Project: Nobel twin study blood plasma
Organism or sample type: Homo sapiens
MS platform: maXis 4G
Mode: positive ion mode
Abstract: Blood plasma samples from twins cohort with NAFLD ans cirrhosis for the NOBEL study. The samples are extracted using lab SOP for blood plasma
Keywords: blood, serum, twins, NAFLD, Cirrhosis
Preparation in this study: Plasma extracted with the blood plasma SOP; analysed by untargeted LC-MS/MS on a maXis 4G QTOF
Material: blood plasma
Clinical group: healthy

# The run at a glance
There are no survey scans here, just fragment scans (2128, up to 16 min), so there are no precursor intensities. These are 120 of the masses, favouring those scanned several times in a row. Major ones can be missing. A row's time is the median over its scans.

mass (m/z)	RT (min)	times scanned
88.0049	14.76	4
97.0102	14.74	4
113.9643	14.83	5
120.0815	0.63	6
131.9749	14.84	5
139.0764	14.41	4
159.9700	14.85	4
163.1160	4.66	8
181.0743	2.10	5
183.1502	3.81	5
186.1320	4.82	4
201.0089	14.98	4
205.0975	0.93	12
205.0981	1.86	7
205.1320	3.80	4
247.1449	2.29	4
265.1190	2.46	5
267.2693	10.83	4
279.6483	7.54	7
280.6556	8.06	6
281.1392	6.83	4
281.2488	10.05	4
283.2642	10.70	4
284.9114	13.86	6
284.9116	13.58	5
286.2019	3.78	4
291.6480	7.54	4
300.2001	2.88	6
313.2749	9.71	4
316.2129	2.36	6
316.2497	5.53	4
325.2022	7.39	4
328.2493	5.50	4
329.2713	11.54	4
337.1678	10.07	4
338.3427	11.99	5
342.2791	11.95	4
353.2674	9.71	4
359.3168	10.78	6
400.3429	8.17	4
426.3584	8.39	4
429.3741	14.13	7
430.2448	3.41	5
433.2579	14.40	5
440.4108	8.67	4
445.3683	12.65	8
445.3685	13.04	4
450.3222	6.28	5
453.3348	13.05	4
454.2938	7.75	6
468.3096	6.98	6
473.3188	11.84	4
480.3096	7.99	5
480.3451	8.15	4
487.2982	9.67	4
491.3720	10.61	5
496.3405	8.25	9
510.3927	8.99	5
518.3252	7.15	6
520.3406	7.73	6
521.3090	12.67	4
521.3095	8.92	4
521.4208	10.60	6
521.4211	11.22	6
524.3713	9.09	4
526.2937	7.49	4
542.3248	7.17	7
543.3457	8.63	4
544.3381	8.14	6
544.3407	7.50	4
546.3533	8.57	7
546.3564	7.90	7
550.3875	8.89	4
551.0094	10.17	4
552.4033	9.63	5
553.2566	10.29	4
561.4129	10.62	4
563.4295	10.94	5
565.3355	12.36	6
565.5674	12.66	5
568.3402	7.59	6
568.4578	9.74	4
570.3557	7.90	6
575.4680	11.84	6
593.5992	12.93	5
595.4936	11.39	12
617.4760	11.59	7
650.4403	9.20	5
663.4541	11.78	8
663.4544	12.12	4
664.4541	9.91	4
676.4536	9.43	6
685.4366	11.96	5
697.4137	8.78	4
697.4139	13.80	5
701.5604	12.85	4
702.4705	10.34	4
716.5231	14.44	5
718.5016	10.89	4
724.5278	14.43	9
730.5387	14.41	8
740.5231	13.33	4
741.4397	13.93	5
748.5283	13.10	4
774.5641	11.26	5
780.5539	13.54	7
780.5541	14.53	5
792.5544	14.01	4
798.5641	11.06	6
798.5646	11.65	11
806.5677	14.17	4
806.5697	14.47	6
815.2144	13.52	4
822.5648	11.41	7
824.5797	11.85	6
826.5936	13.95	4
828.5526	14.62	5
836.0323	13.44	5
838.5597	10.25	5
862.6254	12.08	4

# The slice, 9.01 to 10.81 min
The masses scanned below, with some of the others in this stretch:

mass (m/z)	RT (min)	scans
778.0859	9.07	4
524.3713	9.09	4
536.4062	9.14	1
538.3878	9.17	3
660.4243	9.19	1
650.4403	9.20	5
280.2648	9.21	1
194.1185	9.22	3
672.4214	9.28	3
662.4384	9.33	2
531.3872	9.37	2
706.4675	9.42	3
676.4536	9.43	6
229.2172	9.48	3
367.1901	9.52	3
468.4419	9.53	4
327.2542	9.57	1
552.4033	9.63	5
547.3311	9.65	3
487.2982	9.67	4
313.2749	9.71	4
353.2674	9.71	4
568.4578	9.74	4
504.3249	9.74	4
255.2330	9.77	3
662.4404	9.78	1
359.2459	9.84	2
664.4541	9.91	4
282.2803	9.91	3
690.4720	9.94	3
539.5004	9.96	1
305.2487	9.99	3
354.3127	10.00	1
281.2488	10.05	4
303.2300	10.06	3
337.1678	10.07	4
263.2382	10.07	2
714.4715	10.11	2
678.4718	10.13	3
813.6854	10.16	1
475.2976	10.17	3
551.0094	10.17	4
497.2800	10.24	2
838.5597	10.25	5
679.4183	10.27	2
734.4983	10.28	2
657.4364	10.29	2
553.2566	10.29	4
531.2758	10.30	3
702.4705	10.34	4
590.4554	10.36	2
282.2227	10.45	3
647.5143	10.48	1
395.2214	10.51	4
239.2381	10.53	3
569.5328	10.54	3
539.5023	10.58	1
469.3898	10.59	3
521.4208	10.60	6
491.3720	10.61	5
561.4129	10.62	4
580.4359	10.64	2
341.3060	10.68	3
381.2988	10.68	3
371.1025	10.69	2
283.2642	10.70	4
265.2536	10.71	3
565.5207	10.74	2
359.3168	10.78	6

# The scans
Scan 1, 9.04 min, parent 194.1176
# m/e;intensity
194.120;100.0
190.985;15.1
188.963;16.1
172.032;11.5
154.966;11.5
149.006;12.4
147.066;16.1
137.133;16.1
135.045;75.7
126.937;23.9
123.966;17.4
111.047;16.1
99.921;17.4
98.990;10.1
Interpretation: Losses from the precursor: C3H9N to 135.045. No confident formula. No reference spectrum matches.

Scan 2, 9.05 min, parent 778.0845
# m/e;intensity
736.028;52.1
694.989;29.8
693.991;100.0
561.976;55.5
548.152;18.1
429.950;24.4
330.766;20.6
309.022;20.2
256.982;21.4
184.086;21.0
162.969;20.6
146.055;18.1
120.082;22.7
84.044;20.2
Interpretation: Fragments with one fitting formula: 120.082 C8H10N+, 84.044 C4H6NO+. No confident formula. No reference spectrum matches.

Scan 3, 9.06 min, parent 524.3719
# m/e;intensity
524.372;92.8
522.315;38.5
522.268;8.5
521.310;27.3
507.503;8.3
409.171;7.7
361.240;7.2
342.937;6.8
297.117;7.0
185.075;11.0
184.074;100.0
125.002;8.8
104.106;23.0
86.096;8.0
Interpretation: Fragments are those of a lysophosphatidylcholine. Mass fits LPC 18:0, C26H54NO7P, as [M+H]+.
Peaks: 184.074 C5H15NO4P+; 524.372 C26H55NO7P+ precursor

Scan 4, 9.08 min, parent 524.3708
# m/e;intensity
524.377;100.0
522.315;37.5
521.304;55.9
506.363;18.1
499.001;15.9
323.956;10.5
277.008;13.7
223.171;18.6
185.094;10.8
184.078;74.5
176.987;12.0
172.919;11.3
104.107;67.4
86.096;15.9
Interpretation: The ion is C26H55NO7P+.

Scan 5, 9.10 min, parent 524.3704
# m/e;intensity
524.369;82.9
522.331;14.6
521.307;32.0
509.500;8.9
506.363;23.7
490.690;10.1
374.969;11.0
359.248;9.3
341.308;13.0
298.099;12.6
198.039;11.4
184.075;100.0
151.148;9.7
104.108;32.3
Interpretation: LPC 18:0, C26H54NO7P, [M+H]+; lysophosphatidylcholine by its class-specific fragments.
Peaks: 104.108 C5H14NO+; 151.148 C11H19+; 184.075 C5H15NO4P+; 341.308 C21H41O3+; 506.363 C26H53NO6P+; 524.369 C26H55NO7P+ precursor

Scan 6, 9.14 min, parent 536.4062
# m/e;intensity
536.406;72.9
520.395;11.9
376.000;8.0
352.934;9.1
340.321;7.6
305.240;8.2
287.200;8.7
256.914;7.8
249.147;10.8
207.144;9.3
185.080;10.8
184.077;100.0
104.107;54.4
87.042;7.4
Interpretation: Fragments with one fitting formula: 104.107 C5H14NO+. Ranked ion formulas (unconfirmed): C30H54N3O5+ 0.09. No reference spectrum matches.

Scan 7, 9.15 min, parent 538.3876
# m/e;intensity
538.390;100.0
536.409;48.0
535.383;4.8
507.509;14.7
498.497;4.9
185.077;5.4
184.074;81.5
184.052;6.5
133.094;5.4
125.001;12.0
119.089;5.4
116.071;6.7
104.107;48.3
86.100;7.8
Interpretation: [M+H]+ of LPC 19:0, C27H56NO7P (rule-based lipid annotation).
Peaks: 104.107 C5H14NO+; 116.071 C5H10NO2+; 125.001 C2H6O4P+; 184.074 C5H15NO4P+; 538.390 C27H57NO7P+ precursor

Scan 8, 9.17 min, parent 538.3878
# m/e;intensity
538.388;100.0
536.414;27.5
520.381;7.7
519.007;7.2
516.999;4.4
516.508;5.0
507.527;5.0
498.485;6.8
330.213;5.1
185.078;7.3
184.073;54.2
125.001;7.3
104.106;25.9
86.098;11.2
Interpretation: LPC 19:0, C27H56NO7P, [M+H]+; lysophosphatidylcholine by its class-specific fragments.
Peaks: 86.098 C5H12N+; 520.381 C27H55NO6P+; 538.388 C27H57NO7P+ precursor

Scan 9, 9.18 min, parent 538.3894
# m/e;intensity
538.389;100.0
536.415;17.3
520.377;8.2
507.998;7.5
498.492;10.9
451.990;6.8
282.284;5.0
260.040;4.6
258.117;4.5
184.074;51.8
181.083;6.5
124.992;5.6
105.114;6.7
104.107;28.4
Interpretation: lysophosphatidylcholine; LPC 19:0; C27H56NO7P; [M+H]+.
Peaks: 104.107 C5H14NO+; 184.074 C5H15NO4P+; 520.377 C27H55NO6P+; 538.389 C27H57NO7P+ precursor

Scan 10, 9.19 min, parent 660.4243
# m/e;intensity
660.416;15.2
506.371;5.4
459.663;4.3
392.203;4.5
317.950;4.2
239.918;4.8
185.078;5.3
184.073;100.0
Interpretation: Best ion formula, uncertain: C34H63NO9P+. Class: Glycerophospholipids.

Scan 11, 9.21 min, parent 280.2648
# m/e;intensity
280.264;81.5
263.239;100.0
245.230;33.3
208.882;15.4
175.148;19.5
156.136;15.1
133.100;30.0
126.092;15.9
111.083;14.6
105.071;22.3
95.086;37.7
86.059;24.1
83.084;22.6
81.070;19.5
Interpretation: A weak lead: FA 18:2 amide, C18H33NO, [M+H]+.

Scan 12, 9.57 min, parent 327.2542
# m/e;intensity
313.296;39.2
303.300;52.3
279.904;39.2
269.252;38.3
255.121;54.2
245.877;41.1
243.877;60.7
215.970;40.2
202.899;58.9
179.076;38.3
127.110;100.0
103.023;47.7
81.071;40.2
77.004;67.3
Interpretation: Fragments with one fitting formula: 81.071 C6H9+. No confident formula. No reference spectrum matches.

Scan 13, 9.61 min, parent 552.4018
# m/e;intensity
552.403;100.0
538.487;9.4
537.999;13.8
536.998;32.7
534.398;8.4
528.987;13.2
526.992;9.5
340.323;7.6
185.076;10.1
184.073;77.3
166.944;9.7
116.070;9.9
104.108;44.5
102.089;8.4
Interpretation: Lipid: LPC 20:0 (C28H58NO7P, [M+H]+).
Peaks: 104.108 C5H14NO+; 184.073 C5H15NO4P+; 340.323 C21H42NO2+; 552.403 C28H59NO7P+ precursor

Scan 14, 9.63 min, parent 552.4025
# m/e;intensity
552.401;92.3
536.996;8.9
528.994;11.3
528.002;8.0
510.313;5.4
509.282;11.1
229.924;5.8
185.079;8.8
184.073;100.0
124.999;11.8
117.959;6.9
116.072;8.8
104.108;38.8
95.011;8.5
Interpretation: Fragments are those of a lysophosphatidylcholine. Mass fits LPC 20:0, C28H58NO7P, as [M+H]+.
Peaks: 104.108 C5H14NO+; 116.072 C5H10NO2+; 552.401 C28H59NO7P+ precursor

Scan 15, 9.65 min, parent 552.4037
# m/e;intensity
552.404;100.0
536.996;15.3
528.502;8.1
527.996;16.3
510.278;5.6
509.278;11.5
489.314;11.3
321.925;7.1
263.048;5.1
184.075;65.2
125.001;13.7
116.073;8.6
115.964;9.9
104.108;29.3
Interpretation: Lipid: LPC 20:0 (C28H58NO7P, [M+H]+). The spectrum gives chain length, not branching or attachment site.
Peaks: 104.108 C5H14NO+; 125.001 C2H6O4P+; 552.404 C28H59NO7P+ precursor

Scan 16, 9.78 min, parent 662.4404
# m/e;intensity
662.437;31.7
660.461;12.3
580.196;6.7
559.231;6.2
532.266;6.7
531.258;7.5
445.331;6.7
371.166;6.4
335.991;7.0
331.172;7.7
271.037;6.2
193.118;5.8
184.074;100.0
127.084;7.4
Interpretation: Best ion formula, uncertain: C34H65NO9P+. Class: Glycerophospholipids.
Peaks: 184.074 C5H15NO4P+; 271.037 C11H12O6P+; 331.172 C23H23O2+; 662.437 C34H65NO9P+ precursor

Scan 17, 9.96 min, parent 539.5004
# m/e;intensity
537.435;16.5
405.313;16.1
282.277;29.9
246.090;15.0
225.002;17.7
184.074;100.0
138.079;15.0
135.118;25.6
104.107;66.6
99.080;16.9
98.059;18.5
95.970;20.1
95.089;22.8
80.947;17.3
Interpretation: Fragments with one fitting formula: 104.107 C5H14NO+. No confident formula. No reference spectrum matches.

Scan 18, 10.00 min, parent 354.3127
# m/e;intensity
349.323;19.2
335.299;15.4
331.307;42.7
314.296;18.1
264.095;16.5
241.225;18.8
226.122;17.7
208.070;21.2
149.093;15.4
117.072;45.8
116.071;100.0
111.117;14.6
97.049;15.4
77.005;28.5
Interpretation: Fragments with one fitting formula: 116.071 C5H10NO2+, 111.117 C8H15+. No confident formula. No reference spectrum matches.

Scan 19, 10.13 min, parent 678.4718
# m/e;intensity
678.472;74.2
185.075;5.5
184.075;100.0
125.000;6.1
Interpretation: The ion is C35H69NO9P+. Class: Glycerophospholipids.
Peaks: 125.000 C2H6O4P+; 184.075 C5H15NO4P+; 678.472 C35H69NO9P+ precursor

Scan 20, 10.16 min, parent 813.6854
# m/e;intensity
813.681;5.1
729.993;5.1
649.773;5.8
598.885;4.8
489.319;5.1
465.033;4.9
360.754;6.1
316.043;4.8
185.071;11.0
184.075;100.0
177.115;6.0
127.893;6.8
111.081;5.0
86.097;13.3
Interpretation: Lipid: SM 42:2;O2 (C47H93N2O6P, [M+H]+). Only the total of carbons and double bonds is known.
Peaks: 86.097 C5H12N+; 111.081 C7H11O+; 184.075 C5H15NO4P+; 813.681 C47H94N2O6P+ precursor

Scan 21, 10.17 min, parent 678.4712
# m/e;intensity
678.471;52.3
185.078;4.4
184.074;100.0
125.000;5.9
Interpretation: The ion is C35H69NO9P+. Class: Glycerophospholipids.
Peaks: 125.000 C2H6O4P+; 184.074 C5H15NO4P+; 678.471 C35H69NO9P+ precursor

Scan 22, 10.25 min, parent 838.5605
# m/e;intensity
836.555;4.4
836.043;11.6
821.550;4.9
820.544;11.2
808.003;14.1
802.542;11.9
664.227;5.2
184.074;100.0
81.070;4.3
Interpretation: The ion is C46H81NO10P+. Class: Glycerophospholipids.
Peaks: 81.070 C6H9+; 184.074 C5H15NO4P+; 802.542 C46H77NO8P+

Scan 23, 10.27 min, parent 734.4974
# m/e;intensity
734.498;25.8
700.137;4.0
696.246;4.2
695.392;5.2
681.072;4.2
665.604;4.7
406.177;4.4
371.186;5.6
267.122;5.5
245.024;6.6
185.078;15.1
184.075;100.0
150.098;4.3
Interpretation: Likely the lipid PS 32:1 (C38H72NO10P, [M+H]+).
Peaks: 184.075 C5H15NO4P+; 734.498 C38H73NO10P+ precursor

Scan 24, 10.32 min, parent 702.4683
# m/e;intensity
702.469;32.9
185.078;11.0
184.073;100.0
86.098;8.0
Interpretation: Best ion formula, uncertain: C37H69NO9P+.

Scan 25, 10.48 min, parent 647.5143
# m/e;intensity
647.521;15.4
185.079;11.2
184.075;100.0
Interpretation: Fragments are those of a sphingomyelin. Mass fits SM 30:1;O2, C35H71N2O6P, as [M+H]+.
Peaks: 184.075 C5H15NO4P+; 647.521 C35H72N2O6P+ precursor

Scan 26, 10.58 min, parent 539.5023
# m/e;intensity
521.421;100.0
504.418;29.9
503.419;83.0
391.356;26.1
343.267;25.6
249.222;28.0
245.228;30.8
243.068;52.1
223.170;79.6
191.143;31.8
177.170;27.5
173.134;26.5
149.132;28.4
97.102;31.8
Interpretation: Fragments with one fitting formula: 173.134 C13H17+, 149.132 C11H17+, 97.102 C7H13+. No confident formula. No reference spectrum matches.

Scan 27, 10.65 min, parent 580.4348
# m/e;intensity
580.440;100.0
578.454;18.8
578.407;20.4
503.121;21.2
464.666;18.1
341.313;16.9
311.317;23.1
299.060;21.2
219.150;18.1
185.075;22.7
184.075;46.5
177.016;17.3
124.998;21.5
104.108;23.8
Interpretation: Lipid: LPC 22:0 (C30H62NO7P, [M+H]+).
Peaks: 104.108 C5H14NO+; 177.016 C2H10O7P+; 184.075 C5H15NO4P+; 580.440 C30H63NO7P+ precursor

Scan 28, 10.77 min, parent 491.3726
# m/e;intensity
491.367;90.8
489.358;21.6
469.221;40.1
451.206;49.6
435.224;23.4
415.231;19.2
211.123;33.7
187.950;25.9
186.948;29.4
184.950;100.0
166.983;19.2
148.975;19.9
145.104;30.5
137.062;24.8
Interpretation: No confident formula. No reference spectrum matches.

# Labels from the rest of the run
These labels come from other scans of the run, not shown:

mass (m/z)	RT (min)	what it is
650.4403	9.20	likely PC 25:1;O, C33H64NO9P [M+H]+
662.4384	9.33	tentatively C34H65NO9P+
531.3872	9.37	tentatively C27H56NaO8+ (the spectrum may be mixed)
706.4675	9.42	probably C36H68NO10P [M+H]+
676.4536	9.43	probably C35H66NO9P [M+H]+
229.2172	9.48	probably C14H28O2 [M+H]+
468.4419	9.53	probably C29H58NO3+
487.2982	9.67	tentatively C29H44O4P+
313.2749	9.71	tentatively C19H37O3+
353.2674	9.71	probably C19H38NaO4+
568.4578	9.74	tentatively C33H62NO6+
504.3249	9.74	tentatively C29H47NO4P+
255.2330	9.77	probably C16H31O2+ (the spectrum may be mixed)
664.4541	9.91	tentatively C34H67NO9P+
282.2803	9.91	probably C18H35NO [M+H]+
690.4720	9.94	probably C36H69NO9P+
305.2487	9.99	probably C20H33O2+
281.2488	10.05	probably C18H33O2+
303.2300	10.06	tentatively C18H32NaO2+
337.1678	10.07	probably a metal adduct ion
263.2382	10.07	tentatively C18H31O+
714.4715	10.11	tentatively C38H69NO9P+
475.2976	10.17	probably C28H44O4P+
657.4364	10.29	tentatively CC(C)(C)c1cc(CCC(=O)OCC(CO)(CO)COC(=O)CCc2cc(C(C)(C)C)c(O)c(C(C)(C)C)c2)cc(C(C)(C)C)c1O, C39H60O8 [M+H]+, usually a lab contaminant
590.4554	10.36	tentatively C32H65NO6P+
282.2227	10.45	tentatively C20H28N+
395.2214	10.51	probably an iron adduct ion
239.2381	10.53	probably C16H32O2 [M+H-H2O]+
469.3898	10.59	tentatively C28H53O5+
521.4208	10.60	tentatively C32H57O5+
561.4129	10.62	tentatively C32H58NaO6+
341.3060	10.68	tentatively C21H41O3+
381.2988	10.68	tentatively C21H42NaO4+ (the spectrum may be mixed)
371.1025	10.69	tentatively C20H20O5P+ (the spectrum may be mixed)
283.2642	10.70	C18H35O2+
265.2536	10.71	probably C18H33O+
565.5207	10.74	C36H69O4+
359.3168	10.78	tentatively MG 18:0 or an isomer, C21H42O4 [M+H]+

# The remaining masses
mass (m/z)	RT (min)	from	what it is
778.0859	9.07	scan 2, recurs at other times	unknown (perhaps background, or a peak's tail)
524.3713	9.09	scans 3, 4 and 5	LPC 18:0, C26H54NO7P [M+H]+
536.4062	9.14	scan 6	unknown
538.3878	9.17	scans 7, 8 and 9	LPC 19:0, C27H56NO7P [M+H]+
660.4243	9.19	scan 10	tentatively C34H63NO9P+
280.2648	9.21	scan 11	tentatively FA 18:2 amide, C18H33NO [M+H]+
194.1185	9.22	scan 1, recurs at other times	unknown (perhaps background, or a peak's tail)
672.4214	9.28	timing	probably [M+Na]+ of the molecule that gives 650.4403 (likely PC 25:1;O)
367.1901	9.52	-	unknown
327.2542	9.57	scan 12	unknown
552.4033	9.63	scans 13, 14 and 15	LPC 20:0, C28H58NO7P [M+H]+
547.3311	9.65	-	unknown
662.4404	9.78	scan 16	tentatively C34H65NO9P+
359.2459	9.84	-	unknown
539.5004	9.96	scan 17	unknown
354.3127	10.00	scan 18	unknown
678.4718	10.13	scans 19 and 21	C35H69NO9P+
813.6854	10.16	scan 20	SM 42:2;O2, C47H93N2O6P [M+H]+
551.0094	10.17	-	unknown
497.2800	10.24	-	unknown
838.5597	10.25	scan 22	C46H81NO10P+
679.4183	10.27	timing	probably [M+Na]+ of the molecule that gives 657.4364 (C39H60O8), usually a lab contaminant
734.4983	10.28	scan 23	likely PS 32:1, C38H72NO10P [M+H]+
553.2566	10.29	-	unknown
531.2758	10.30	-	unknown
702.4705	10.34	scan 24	tentatively C37H69NO9P+
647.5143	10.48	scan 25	SM 30:1;O2, C35H71N2O6P [M+H]+
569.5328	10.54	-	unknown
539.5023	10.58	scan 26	unknown
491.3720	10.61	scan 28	unknown
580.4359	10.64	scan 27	LPC 22:0, C30H62NO7P [M+H]+

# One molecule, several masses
- At 9.20 min, 2 masses probably come from one molecule, likely PC 25:1;O (C33H64NO9P): 650.4403 [M+H]+ and 672.4214 [M+Na]+.
- At 10.29 min, 2 masses probably come from one molecule, tentatively CC(C)(C)c1cc(CCC(=O)OCC(CO)(CO)COC(=O)CCc2cc(C(C)(C)C)c(O)c(C(C)(C)C)c2)cc(C(C)(C)C)c1O (C39H60O8), usually a lab contaminant: 657.4364 [M+H]+ and 679.4183 [M+Na]+.